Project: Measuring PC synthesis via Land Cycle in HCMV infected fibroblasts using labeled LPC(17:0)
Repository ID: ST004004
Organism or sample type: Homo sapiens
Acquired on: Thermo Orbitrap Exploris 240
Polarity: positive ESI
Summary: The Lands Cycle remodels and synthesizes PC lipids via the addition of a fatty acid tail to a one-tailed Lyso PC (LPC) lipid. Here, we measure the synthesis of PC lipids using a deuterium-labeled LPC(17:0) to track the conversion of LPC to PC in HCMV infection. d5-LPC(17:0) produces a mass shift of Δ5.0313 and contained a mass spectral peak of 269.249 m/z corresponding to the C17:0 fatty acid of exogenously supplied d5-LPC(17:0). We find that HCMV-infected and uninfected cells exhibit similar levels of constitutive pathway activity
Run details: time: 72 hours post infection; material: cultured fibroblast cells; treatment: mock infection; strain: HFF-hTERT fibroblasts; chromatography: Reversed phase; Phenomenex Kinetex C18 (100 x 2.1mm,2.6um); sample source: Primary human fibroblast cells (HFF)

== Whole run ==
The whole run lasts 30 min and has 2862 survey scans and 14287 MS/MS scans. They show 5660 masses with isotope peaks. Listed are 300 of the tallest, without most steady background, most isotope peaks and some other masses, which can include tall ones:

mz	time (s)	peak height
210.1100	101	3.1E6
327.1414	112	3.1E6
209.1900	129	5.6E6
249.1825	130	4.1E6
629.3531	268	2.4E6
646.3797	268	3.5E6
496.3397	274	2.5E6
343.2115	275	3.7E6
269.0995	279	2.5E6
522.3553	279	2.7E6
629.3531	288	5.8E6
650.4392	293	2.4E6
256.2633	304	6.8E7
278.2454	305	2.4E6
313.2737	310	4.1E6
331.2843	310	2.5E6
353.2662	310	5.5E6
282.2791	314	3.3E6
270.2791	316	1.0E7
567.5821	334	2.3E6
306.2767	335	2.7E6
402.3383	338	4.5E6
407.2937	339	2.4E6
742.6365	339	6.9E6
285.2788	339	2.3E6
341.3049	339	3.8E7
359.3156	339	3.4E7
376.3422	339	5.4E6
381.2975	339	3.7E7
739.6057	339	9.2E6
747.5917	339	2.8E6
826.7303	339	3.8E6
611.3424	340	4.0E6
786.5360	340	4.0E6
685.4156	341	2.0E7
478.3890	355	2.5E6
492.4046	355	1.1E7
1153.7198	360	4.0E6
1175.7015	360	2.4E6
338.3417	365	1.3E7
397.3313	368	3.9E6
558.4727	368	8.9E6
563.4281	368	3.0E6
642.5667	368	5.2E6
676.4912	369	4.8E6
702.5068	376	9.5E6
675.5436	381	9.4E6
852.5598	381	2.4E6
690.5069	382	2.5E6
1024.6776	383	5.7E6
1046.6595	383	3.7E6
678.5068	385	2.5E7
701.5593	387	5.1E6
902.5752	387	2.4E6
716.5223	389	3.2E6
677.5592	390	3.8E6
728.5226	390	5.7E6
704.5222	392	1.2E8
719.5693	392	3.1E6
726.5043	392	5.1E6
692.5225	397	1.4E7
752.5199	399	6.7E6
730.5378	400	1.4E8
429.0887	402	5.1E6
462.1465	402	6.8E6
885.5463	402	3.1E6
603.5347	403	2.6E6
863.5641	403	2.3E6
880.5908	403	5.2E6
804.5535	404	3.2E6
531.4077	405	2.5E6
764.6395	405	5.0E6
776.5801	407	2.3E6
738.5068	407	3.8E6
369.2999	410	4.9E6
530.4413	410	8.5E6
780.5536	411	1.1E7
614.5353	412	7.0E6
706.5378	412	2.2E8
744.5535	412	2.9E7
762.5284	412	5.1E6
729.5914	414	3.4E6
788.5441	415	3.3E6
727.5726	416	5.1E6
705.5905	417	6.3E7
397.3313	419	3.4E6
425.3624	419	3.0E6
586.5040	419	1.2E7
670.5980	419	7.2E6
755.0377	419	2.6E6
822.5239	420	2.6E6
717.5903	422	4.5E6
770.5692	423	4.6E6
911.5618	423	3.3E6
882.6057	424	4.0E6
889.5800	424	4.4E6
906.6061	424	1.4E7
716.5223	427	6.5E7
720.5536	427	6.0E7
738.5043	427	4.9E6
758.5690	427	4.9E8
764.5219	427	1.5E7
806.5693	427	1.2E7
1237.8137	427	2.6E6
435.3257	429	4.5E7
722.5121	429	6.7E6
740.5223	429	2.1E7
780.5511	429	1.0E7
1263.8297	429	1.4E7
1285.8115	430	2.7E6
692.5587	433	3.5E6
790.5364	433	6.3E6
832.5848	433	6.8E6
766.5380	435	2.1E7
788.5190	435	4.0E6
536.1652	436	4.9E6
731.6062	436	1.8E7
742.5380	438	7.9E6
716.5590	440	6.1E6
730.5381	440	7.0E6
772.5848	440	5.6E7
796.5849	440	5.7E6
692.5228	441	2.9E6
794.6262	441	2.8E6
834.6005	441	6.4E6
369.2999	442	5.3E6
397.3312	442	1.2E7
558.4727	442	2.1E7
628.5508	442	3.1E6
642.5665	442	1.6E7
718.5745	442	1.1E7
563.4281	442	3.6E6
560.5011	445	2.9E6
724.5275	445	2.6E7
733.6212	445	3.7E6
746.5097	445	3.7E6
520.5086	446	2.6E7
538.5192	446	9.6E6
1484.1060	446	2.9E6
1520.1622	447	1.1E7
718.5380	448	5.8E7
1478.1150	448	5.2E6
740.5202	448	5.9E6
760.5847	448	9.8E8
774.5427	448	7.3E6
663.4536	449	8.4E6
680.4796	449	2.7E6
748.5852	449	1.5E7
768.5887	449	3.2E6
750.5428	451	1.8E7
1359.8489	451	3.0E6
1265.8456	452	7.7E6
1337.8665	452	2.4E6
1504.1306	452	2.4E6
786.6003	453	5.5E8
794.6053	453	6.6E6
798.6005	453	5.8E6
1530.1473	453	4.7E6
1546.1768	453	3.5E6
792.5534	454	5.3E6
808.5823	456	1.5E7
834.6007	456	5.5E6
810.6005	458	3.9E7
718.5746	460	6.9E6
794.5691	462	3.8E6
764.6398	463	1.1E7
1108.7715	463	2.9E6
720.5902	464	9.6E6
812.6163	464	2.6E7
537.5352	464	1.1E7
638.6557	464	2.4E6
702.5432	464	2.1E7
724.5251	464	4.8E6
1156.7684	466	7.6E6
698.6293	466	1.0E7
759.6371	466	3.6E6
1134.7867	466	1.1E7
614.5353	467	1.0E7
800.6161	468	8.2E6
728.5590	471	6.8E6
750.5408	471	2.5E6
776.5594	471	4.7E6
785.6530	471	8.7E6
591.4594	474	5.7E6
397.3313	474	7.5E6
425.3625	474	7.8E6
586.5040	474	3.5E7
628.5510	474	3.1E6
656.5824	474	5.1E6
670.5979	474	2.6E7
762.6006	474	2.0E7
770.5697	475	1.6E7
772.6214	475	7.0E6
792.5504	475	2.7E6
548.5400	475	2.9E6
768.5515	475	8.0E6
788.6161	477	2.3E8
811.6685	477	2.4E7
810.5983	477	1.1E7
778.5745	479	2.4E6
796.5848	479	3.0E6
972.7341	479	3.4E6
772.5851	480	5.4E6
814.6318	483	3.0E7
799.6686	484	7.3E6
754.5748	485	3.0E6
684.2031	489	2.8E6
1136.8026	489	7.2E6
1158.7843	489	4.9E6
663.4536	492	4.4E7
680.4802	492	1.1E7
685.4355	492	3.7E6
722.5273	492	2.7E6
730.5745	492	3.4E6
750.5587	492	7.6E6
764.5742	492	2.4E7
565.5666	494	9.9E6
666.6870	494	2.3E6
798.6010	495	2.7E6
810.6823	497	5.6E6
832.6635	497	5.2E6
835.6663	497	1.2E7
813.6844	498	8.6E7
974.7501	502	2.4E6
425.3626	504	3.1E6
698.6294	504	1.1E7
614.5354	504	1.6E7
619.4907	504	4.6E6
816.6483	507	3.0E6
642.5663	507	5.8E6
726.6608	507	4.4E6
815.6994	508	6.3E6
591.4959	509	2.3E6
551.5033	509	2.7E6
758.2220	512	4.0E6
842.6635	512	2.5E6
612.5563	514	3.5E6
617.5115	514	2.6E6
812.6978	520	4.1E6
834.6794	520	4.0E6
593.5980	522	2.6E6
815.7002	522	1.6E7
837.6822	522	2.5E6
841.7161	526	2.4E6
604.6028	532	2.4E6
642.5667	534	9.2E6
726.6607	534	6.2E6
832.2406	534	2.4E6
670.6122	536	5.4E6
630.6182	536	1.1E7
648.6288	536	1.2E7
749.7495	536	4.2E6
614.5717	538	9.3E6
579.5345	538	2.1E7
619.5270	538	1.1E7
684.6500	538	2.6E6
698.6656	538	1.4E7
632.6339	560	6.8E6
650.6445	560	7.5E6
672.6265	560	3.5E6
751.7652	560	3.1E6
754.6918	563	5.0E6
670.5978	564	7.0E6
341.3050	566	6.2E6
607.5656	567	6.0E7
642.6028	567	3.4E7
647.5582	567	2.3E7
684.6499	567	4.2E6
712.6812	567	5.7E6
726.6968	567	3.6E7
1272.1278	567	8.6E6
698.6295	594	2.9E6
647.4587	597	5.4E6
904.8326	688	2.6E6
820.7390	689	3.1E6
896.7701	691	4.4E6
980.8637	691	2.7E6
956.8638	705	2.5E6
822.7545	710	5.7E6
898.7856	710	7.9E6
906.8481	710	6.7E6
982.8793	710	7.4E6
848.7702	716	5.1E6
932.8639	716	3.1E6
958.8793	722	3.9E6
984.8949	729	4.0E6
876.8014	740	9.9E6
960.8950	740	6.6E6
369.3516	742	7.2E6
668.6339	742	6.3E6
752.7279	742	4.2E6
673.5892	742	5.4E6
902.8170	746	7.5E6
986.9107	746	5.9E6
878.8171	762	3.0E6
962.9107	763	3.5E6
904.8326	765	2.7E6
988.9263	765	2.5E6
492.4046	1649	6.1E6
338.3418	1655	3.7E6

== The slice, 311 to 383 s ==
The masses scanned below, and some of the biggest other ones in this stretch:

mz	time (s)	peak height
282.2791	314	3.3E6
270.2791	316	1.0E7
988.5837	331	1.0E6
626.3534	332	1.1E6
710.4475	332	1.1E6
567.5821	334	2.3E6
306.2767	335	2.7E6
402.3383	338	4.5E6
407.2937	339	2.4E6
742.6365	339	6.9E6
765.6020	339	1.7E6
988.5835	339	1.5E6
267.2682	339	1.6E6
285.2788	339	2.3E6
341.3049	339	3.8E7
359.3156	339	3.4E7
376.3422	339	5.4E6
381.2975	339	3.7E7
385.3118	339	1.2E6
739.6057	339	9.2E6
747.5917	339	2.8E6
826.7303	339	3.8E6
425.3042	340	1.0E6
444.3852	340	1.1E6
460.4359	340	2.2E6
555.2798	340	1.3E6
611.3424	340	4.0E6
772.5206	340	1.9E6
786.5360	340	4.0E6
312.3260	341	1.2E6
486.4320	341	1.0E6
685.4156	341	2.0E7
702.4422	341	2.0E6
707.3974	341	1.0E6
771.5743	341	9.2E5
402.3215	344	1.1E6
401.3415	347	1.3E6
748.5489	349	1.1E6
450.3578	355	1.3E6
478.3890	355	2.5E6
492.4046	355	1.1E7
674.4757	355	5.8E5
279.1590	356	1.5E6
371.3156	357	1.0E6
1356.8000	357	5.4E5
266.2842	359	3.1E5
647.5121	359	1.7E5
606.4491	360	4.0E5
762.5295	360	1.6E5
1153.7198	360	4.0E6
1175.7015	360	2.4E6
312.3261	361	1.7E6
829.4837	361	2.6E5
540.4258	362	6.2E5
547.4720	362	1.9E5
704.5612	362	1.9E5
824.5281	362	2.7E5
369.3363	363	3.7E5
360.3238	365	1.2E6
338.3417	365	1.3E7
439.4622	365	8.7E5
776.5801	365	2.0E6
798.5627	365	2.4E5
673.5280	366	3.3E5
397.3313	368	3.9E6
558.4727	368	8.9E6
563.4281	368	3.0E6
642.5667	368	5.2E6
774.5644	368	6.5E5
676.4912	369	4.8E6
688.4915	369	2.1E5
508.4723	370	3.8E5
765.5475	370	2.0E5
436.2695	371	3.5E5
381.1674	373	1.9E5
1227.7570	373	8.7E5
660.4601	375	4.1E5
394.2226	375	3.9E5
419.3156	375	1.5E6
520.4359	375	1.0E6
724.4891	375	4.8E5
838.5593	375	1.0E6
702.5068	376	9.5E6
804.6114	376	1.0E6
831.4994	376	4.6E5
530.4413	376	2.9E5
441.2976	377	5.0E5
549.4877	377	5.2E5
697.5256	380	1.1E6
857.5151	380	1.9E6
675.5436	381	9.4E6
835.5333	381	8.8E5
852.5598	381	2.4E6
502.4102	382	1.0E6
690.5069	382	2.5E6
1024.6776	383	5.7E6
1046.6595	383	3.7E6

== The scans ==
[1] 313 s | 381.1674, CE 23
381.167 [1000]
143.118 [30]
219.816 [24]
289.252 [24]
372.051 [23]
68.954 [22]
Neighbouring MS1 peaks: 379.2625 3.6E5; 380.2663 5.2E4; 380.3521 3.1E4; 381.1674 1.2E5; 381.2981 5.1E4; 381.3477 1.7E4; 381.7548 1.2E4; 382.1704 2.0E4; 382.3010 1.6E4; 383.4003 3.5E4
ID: Best ion formula, uncertain: C21H26NaO5+. This ion alone may not settle the call.

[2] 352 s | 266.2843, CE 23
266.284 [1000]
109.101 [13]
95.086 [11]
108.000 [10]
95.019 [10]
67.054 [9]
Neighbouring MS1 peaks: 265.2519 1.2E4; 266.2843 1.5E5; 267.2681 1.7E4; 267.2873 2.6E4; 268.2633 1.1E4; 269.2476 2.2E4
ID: Ion formula C18H36N+; adduct and structure open.
Assigned peaks: 67.054: C5H7+; 95.086: C7H11+; 109.101: C8H13+; 266.284: C18H36N+ precursor

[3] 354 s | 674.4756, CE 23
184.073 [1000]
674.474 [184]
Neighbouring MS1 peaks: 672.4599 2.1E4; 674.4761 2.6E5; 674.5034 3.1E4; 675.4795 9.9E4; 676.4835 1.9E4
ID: phosphatidylcholine; PC 28:2; C36H68NO8P; [M+H]+.
Assigned peaks: 184.073: C5H15NO4P+; 674.474: C36H69NO8P+ precursor

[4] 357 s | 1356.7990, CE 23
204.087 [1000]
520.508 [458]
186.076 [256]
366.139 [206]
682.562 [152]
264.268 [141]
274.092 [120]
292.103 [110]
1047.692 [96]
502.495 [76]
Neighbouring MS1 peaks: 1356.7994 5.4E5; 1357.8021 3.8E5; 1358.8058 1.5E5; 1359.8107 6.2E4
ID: Likely formula C65H117N3O26 ([M+H]+, ion C65H118N3O26+). Likely class: Sphingolipids.
Possible structures for C65H117N3O26 [M+H]+ (probability): GM2 d18:1/16:0, CCCCCCCCCCCCCC=CC(O)C(COC1OC(CO)C(OC2OC(CO)C(OC3OC(CO)C(O)C(O)C3NC(C)=O)C(OC3(C(=O)O)CC(O)C(NC(C)=O)C(C(O)C(O)CO)O3)C2O)C(O)C1O)NC(=O)CCCCCCCCCCCCCCC 0.47; GM2 d20:1/14:0, CCCCCCCCCCCCCCCC=CC(O)C(COC1OC(CO)C(OC2OC(CO)C(OC3OC(CO)C(O)C(O)C3NC(C)=O)C(OC3(C(=O)O)CC(O)C(NC(C)=O)C(C(O)C(O)CO)O3)C2O)C(O)C1O)NC(=O)CCCCCCCCCCCCC 0.04; CCCCCCCCCCCCCC=CC(O)C(COC1OC(CO)C(OC2OC(CO)C(OC3OC(COC4(C(=O)O)CC(O)C(NC(C)=O)C(C(O)C(O)CO)O4)C(O)C(O)C3NC(C)=O)C(O)C2O)C(O)C1O)NC(=O)CCCCCCCCCCCCCCC 0.04; none of these 0.45
Assigned peaks: 186.076: C8H12NO4+; 204.087: C8H14NO5+; 264.268: C18H34N+; 274.092: C11H16NO7+; 292.103: C11H18NO8+; 366.139: C14H24NO10+; 502.495: C29H64N3O3+; 1047.692: C54H99N2O17+

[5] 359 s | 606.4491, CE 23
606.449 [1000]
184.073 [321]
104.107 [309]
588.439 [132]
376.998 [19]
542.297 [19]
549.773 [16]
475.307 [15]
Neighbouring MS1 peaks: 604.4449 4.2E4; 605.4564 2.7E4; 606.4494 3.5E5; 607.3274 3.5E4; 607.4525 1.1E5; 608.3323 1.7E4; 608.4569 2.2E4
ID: lysophosphatidylcholine; LPC 24:1; C32H64NO7P; [M+H]+.
Assigned peaks: 104.107: C5H14NO+; 184.073: C5H15NO4P+; 588.439: C32H63NO6P+; 606.449: C32H65NO7P+ precursor

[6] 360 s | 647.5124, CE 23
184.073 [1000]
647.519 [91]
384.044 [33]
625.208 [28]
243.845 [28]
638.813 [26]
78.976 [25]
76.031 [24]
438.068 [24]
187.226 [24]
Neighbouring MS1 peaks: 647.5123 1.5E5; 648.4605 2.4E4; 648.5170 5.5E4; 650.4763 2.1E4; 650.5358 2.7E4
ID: [M+H]+ of SM 30:1;O2, C35H71N2O6P (rule-based lipid annotation).
Assigned peaks: 184.073: C5H15NO4P+; 647.519: C35H72N2O6P+ precursor

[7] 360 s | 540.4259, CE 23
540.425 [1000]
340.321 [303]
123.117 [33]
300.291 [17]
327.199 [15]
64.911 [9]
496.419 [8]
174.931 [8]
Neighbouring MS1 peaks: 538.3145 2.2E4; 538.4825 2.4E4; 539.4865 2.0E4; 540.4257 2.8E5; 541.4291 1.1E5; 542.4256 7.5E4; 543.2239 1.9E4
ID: Likely formula C31H57NO6 ([M+H]+, ion C31H58NO6+). Likely class: Fatty Acyls.
Possible structures for C31H57NO6 [M+H]+ (probability): CCCCCCCCCCCCCCCC(=O)OCCN1C(C)(C)CC(OC(=O)CCC(=O)O)CC1(C)C (in silico) 0.22; none of these 0.78
Assigned peaks: 123.117: C9H15+; 340.321: C21H42NO2+; 540.425: C31H58NO6+ precursor

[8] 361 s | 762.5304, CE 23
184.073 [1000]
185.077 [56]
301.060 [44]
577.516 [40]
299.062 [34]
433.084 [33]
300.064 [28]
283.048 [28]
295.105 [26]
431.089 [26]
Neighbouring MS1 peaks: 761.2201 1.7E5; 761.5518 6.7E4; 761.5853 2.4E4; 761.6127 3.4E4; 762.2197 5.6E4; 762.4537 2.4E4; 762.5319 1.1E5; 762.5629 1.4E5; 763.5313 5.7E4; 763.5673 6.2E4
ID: Likely formula C40H76NO10P ([M+H]+, ion C40H77NO10P+). Likely class: Glycerophospholipids. The spectrum may be mixed.
Assigned peaks: 184.073: C5H15NO4P+

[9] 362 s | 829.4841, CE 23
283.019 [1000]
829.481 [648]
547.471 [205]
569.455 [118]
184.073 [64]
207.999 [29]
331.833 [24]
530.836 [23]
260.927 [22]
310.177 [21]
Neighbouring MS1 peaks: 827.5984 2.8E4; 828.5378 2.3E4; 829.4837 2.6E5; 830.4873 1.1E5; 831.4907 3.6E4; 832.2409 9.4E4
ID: Lipid PI 32:2 (C41H75O13P, [M+Na]+); chains and positions are not fixed.
Assigned peaks: 283.019: C6H13NaO9P+; 829.481: C41H75NaO13P+ precursor

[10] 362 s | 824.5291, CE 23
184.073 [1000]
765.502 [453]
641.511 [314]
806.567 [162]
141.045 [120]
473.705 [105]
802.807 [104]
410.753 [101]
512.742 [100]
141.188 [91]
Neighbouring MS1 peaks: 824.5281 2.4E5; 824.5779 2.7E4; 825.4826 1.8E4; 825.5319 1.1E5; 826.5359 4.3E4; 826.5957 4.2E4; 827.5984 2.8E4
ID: Appears at about the same time as scan 9, and the two masses fit one molecule, C41H75O13P, as [M+Na]+ there and [M+NH4]+ here. That would make the ion C41H79NO13P+.
Assigned peaks: 184.073: C5H15NO4P+; 641.511: C34H74O8P+

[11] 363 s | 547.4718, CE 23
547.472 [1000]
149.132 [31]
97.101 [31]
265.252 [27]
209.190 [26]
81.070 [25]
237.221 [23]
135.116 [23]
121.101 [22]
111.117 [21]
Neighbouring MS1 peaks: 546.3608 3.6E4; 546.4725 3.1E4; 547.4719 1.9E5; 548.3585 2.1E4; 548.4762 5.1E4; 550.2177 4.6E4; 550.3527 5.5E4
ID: Appears at about the same time as scan 9, which has this ion among its fragments, so it may be a piece formed before the scan. Without that clue: Best ion formula, uncertain: C35H63O4+.
Assigned peaks: 81.070: C6H9+; 97.101: C7H13+; 111.117: C8H15+; 121.101: C9H13+; 135.116: C10H15+; 149.132: C11H17+; 209.190: C14H25O+; 237.221: C16H29O+; 265.252: C18H33O+; 547.472: C35H63O4+ precursor

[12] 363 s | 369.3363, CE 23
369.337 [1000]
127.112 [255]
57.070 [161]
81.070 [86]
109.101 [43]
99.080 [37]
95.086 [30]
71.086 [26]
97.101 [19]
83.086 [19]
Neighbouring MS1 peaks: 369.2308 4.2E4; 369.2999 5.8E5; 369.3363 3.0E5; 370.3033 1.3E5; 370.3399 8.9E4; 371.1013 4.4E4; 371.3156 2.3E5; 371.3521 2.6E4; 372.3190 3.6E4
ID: Ion formula C23H45O3+; adduct and structure open.
Assigned peaks: 57.070: C4H9+; 71.086: C5H11+; 81.070: C6H9+; 83.086: C6H11+; 95.086: C7H11+; 97.101: C7H13+; 99.080: C6H11O+; 109.101: C8H13+; 127.112: C8H15O+; 369.337: C23H45O3+ precursor

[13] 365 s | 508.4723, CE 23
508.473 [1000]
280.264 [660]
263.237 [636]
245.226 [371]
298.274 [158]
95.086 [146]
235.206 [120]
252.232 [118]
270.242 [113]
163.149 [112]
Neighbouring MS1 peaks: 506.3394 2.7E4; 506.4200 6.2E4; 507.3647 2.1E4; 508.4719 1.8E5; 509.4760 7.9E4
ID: Best ion formula, uncertain: C32H62NO3+.
Assigned peaks: 95.086: C7H11+; 163.149: C12H19+; 235.206: C16H27O+; 245.226: C18H29+; 252.232: C16H30NO+; 263.237: C18H31O+; 270.242: C16H32NO2+; 280.264: C18H34NO+; 298.274: C18H36NO2+; 508.473: C32H62NO3+ precursor

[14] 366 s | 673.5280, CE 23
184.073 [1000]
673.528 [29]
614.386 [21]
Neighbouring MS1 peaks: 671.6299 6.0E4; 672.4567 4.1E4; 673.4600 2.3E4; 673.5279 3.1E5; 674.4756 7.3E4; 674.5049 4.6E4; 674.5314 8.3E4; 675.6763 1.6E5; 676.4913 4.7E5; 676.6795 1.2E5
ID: [M+H]+ of SM 32:2;O2, C37H73N2O6P (rule-based lipid annotation).
Assigned peaks: 184.073: C5H15NO4P+; 673.528: C37H74N2O6P+ precursor

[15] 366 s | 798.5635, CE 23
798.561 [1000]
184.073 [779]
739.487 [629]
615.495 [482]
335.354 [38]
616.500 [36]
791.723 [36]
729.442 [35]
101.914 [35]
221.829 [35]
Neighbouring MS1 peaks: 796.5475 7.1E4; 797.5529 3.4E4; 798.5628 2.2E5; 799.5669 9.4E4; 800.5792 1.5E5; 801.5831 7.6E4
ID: Ion formula C42H82NNaO9P+; adduct and structure open. Likely class: Glycerophospholipids. This ion alone may not settle the call.
Assigned peaks: 615.495: C37H68NaO5+; 739.487: C39H73NaO9P+; 798.561: C42H82NNaO9P+ precursor

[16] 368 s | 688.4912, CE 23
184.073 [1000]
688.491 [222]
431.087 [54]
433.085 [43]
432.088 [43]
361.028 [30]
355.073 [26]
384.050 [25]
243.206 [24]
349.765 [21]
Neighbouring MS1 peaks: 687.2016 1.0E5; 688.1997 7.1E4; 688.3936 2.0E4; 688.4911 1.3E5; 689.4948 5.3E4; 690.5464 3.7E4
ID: Ion formula C37H71NO8P+; adduct and structure open. Likely class: Glycerophospholipids.
Assigned peaks: 184.073: C5H15NO4P+; 688.491: C37H71NO8P+ precursor

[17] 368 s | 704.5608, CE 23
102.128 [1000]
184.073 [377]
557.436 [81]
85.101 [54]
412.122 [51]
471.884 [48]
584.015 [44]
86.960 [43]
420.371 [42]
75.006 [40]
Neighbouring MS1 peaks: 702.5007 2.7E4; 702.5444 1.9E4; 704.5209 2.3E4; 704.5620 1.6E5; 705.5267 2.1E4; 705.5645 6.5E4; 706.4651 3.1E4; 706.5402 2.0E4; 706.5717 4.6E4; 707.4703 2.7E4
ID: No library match. No confident formula.

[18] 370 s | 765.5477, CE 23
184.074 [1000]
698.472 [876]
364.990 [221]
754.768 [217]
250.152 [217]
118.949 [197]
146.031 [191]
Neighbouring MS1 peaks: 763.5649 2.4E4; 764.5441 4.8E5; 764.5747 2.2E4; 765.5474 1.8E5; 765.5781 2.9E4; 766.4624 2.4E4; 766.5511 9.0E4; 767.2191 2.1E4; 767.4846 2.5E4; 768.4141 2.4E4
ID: Best ion formula, uncertain: C40H79NO10P+. What was isolated is the M+1 isotope of that ion.

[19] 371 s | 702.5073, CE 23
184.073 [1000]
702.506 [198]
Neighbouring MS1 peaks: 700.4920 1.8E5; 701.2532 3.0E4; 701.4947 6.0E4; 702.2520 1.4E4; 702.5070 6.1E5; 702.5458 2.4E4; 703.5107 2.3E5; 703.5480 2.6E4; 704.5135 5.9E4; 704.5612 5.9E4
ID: Probably PC 30:2, C38H72NO8P, as [M+H]+.
Assigned peaks: 184.073: C5H15NO4P+; 702.506: C38H73NO8P+ precursor

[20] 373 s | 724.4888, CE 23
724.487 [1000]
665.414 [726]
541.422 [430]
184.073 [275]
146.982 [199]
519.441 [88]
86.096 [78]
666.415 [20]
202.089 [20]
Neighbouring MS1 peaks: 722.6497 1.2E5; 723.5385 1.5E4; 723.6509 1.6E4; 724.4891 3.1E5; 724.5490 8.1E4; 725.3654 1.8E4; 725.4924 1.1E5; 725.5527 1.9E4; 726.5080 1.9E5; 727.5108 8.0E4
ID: Elutes with scan 19, and the two masses fit one molecule, C38H72NO8P, as [M+H]+ there and [M+Na]+ here. The ion is then C38H72NNaO8P+.
Assigned peaks: 86.096: C5H12N+; 146.982: C2H5NaO4P+; 519.441: C33H59O4+; 665.414: C35H63NaO8P+; 724.487: C38H72NNaO8P+ precursor

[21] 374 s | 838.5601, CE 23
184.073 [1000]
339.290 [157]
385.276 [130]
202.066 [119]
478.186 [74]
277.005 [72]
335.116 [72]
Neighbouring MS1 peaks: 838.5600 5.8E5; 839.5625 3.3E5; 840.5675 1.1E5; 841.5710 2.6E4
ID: Ion formula C46H81NO10P+; adduct and structure open. Likely class: Glycerophospholipids.
Assigned peaks: 184.073: C5H15NO4P+; 202.066: C15H8N+; 339.290: C21H39O3+; 385.276: C28H35N+•

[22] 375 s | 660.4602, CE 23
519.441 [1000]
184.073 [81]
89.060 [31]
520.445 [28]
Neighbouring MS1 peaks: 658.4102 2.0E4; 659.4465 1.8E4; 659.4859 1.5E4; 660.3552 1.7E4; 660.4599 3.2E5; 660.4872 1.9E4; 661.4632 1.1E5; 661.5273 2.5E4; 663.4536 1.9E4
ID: Ion formula C35H67NO8P+; adduct and structure open.
Assigned peaks: 184.073: C5H15NO4P+; 519.441: C33H59O4+

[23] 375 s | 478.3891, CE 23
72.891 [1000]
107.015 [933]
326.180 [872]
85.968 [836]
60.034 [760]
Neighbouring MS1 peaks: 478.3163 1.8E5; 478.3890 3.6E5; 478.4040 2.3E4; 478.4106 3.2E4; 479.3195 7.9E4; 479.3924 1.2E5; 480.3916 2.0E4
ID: Best ion formula, uncertain: C29H52NO4+. Much of the strong signal is not assigned to this ion.

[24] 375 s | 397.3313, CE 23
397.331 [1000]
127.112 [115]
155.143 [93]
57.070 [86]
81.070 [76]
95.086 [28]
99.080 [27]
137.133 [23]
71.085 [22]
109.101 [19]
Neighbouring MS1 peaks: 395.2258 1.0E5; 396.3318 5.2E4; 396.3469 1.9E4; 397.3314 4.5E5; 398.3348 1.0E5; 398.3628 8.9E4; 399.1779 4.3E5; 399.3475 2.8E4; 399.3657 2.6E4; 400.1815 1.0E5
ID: Ion formula C24H45O4+; adduct and structure open. Likely class: Fatty Acyls.
Assigned peaks: 57.070: C4H9+; 71.085: C5H11+; 81.070: C6H9+; 95.086: C7H11+; 99.080: C6H11O+; 109.101: C8H13+; 127.112: C8H15O+; 137.133: C10H17+; 155.143: C10H19O+; 397.331: C24H45O4+ precursor

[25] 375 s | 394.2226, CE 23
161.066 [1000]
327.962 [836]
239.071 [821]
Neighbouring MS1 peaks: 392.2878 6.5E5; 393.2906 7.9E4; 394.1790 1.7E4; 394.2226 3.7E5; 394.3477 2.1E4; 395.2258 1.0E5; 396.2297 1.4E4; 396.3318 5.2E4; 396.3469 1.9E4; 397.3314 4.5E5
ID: Best ion formula, uncertain: C21H32NO6+. This scan alone may not settle the call.

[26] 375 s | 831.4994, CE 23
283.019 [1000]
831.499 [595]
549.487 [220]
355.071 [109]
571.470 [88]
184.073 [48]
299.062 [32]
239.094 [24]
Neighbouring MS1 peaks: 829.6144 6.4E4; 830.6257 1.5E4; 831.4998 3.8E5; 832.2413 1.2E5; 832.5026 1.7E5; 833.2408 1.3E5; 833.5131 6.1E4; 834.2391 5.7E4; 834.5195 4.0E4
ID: Likely formula C41H77O13P ([M+Na]+, ion C41H77NaO13P+). Likely class: Glycerophospholipids.
Assigned peaks: 283.019: C6H13NaO9P+; 549.487: C35H65O4+; 571.470: C35H64NaO4+; 831.499: C41H77NaO13P+ precursor

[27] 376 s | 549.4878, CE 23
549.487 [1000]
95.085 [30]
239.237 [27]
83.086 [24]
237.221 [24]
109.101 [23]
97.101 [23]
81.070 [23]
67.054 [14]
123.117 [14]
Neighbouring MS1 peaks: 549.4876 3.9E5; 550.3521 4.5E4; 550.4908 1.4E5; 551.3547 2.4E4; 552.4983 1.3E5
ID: Appears at about the same time as scan 26, whose fragments include this mass, so it may be a piece broken off in the ion source. Without that clue: Ion formula C35H65O4+; adduct and structure open. Likely class: Glycerolipids.
Assigned peaks: 67.054: C5H7+; 81.070: C6H9+; 83.086: C6H11+; 95.085: C7H11+; 97.101: C7H13+; 109.101: C8H13+; 123.117: C9H15+; 237.221: C16H29O+; 239.237: C16H31O+; 549.487: C35H65O4+ precursor

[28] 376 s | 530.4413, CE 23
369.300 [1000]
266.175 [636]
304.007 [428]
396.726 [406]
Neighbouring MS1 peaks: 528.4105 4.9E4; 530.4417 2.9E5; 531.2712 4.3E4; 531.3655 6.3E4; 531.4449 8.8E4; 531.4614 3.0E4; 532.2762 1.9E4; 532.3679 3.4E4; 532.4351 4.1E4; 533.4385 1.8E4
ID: Best ion formula, uncertain: C30H60NO6+.
Assigned peaks: 266.175: C15H24NO3+; 369.300: C22H41O4+

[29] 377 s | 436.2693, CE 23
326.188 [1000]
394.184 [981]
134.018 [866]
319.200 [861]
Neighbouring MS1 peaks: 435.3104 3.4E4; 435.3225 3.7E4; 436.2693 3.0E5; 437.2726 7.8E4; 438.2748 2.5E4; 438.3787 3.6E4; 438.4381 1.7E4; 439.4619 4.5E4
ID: Best ion formula, uncertain: C24H38NO6+. This ion alone may not settle the call.

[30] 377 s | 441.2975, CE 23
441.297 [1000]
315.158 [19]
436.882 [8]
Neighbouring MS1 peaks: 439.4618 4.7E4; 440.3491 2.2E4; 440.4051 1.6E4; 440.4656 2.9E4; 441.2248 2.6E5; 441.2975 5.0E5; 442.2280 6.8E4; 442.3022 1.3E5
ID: Ion formula C26H42NaO4+; adduct and structure open. This ion alone may not settle the call.
Assigned peaks: 315.158: C17H24NaO4+; 441.297: C26H42NaO4+ precursor

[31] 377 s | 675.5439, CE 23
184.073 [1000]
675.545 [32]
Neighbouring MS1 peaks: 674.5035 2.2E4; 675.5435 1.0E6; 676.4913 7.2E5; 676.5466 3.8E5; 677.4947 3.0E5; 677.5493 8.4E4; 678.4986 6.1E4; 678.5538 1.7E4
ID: Likely formula C37H75N2O6P ([M+H]+, ion C37H76N2O6P+). This scan alone may not settle the call.
Assigned peaks: 184.073: C5H15NO4P+; 675.545: C37H76N2O6P+ precursor

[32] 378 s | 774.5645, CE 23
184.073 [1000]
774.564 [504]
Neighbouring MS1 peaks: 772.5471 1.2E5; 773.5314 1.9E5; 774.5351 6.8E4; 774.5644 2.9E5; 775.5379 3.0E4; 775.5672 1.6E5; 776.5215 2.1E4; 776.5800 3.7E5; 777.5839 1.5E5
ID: Likely formula C42H80NO9P ([M+H]+, ion C42H81NO9P+).
Assigned peaks: 184.073: C5H15NO4P+; 774.564: C42H81NO9P+ precursor

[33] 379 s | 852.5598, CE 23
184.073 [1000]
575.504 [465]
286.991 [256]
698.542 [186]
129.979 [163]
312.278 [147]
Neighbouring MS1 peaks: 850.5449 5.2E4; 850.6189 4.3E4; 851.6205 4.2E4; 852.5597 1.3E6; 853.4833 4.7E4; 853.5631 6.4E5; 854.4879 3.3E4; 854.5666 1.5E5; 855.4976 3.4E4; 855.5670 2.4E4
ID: Ion formula C43H83NO13P+; adduct and structure open. Likely class: Glycerophospholipids. This ion alone may not settle the call.
Assigned peaks: 184.073: C5H15NO4P+; 286.991: C9H5NO10+•; 575.504: C37H67O4+

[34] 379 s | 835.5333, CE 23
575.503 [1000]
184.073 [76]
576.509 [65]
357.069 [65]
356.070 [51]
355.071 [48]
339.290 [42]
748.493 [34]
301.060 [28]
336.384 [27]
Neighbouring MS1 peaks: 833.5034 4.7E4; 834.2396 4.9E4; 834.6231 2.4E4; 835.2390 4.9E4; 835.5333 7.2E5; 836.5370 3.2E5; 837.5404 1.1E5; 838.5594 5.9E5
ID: Elutes with scan 33, and the two masses fit one molecule, C43H79O13P, as [M+NH4]+ there and [M+H]+ here. The ion is then C43H80O13P+.
Assigned peaks: 339.290: C21H39O3+; 575.503: C37H67O4+

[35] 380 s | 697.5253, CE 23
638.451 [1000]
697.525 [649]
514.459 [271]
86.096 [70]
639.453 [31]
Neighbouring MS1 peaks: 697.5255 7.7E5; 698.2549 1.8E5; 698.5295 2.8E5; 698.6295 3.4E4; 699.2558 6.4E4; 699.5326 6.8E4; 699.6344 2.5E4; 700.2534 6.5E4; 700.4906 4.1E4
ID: Elutes with scan 31, and together they fit one molecule, C37H75N2O6P, as [M+H]+ there and [M+Na]+ here. Lipid SM 32:1;O2 (C37H75N2O6P, [M+Na]+); chains and positions are not fixed.
Assigned peaks: 86.096: C5H12N+; 514.459: C32H61NNaO2+; 638.451: C34H66NNaO6P+; 697.525: C37H75N2NaO6P+ precursor

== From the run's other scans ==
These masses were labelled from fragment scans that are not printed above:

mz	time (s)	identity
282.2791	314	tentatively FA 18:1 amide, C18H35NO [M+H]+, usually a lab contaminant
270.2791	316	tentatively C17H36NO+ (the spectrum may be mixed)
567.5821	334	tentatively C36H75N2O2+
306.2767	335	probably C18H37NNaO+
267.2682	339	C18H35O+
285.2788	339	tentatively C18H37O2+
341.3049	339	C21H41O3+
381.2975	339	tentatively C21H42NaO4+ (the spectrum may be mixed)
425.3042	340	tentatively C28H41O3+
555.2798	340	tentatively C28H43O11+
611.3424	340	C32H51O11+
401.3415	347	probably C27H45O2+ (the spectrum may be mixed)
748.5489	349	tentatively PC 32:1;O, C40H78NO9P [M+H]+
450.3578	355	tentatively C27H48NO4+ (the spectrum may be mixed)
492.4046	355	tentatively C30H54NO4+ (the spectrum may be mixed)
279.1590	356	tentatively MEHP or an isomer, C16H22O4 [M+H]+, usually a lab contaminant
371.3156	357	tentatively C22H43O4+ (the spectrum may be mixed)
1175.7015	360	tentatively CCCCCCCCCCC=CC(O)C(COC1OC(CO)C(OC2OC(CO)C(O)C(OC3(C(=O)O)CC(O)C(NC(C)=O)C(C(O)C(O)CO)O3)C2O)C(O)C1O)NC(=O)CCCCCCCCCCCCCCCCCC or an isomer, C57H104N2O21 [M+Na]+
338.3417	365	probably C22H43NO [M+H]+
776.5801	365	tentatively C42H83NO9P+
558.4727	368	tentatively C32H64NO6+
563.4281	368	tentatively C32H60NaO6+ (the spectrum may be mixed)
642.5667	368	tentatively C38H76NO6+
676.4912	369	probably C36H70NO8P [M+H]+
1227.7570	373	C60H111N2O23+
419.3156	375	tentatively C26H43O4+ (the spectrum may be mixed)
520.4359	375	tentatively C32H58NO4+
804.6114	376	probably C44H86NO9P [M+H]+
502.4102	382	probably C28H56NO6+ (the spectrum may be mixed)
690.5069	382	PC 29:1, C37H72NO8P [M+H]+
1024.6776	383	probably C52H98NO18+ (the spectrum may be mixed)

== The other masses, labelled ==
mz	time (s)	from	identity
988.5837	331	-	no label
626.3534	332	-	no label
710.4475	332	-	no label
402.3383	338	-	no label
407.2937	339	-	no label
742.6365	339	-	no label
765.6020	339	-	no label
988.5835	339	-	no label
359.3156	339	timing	probably [M+H]+ of the molecule that gives 381.2975 (tentatively C21H42O4)
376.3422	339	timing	probably [M+NH4]+ of the molecule that gives 381.2975 (tentatively C21H42O4)
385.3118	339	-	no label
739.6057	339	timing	probably [2M+Na]+ of the molecule that gives 381.2975 (tentatively C21H42O4)
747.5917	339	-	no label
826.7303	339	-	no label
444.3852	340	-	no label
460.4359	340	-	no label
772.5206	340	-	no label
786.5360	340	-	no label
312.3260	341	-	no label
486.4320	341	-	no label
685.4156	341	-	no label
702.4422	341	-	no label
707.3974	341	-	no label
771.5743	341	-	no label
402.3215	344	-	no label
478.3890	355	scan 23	tentatively C29H52NO4+ (the spectrum may be mixed)
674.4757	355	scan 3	PC 28:2, C36H68NO8P [M+H]+
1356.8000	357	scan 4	probably C65H117N3O26 [M+H]+
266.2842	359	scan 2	C18H36N+
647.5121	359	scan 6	SM 30:1;O2, C35H71N2O6P [M+H]+
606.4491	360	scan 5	LPC 24:1, C32H64NO7P [M+H]+
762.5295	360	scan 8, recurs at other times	probably C40H76NO10P [M+H]+ (the spectrum may be mixed) (perhaps background, or a peak's tail)
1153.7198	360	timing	probably [M+H]+ of the molecule that gives 1175.7015 (C57H104N2O21)
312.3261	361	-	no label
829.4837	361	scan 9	PI 32:2, C41H75O13P [M+Na]+
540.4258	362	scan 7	probably C31H57NO6 [M+H]+
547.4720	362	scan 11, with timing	C35H63O4+, probably an in-source fragment of the molecule that gives 829.4837 (PI 32:2)
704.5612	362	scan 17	no label
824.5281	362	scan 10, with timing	probably [M+NH4]+ of the molecule that gives 829.4837 (PI 32:2)
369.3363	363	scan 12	C23H45O3+
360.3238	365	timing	probably [M+Na]+ of the molecule that gives 338.3417 (C22H43NO)
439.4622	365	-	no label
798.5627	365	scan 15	probably C42H82NNaO9P+
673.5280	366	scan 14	SM 32:2;O2, C37H73N2O6P [M+H]+
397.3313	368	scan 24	C24H45O4+
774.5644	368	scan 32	probably C42H80NO9P [M+H]+
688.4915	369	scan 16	C37H71NO8P+
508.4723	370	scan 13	tentatively C32H62NO3+
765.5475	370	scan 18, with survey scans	probably an isotope peak of 764.5442
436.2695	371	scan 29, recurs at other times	tentatively C24H38NO6+ (perhaps background, or a peak's tail)
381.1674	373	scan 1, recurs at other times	tentatively C21H26NaO5+ (perhaps background, or a peak's tail)
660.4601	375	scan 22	C35H67NO8P+
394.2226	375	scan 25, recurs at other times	tentatively C21H32NO6+ (perhaps background, or a peak's tail)
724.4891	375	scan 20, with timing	probably [M+Na]+ of the molecule that gives 702.5068 (likely PC 30:2)
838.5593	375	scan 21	C46H81NO10P+
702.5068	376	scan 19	likely PC 30:2, C38H72NO8P [M+H]+
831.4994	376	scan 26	probably C41H77O13P [M+Na]+
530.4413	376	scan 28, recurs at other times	tentatively C30H60NO6+ (perhaps background, or a peak's tail)
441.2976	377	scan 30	probably C26H42NaO4+
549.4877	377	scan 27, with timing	C35H65O4+, probably an in-source fragment of the molecule that gives 831.4994 (C41H77O13P)
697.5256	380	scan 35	SM 32:1;O2, C37H75N2O6P [M+Na]+
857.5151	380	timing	probably [M+Na]+ of the molecule that gives 835.5333 (C43H79O13P)
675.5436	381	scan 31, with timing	probably [M+H]+ of the molecule that gives 697.5256 (SM 32:1;O2)
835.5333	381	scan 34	probably C43H79O13P [M+H]+
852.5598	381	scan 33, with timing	probably [M+NH4]+ of the molecule that gives 835.5333 (C43H79O13P)
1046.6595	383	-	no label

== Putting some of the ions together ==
- At 339 s, 4 masses probably come from one molecule, C21H42O4: 381.2975 [M+Na]+, 359.3156 [M+H]+, 376.3422 [M+NH4]+ and 739.6057 [2M+Na]+.
- At 360 s, 2 masses probably come from one molecule, tentatively CCCCCCCCCCC=CC(O)C(COC1OC(CO)C(OC2OC(CO)C(O)C(OC3(C(=O)O)CC(O)C(NC(C)=O)C(C(O)C(O)CO)O3)C2O)C(O)C1O)NC(=O)CCCCCCCCCCCCCCCCCC or an isomer (C57H104N2O21): 1175.7015 [M+Na]+ and 1153.7198 [M+H]+.
- At 361 s, 3 masses probably come from one molecule, PI 32:2 (C41H75O13P): 829.4837 [M+Na]+, 824.5281 [M+NH4]+ and 547.4720 fragment.
- At 365 s, 2 masses probably come from one molecule, C22H43NO: 338.3417 [M+H]+ and 360.3238 [M+Na]+.
- At 376 s, 2 masses probably come from one molecule, likely PC 30:2 (C38H72NO8P): 702.5068 [M+H]+ and 724.4891 [M+Na]+.
- At 376 s, 2 masses probably come from one molecule, C41H77O13P: 831.4994 [M+Na]+ and 549.4877 fragment.
- At 380 s, 2 masses probably come from one molecule, SM 32:1;O2 (C37H75N2O6P): 697.5256 [M+Na]+ and 675.5436 [M+H]+.
- At 381 s, 3 masses probably come from one molecule, C43H79O13P: 835.5333 [M+H]+, 857.5151 [M+Na]+ and 852.5598 [M+NH4]+.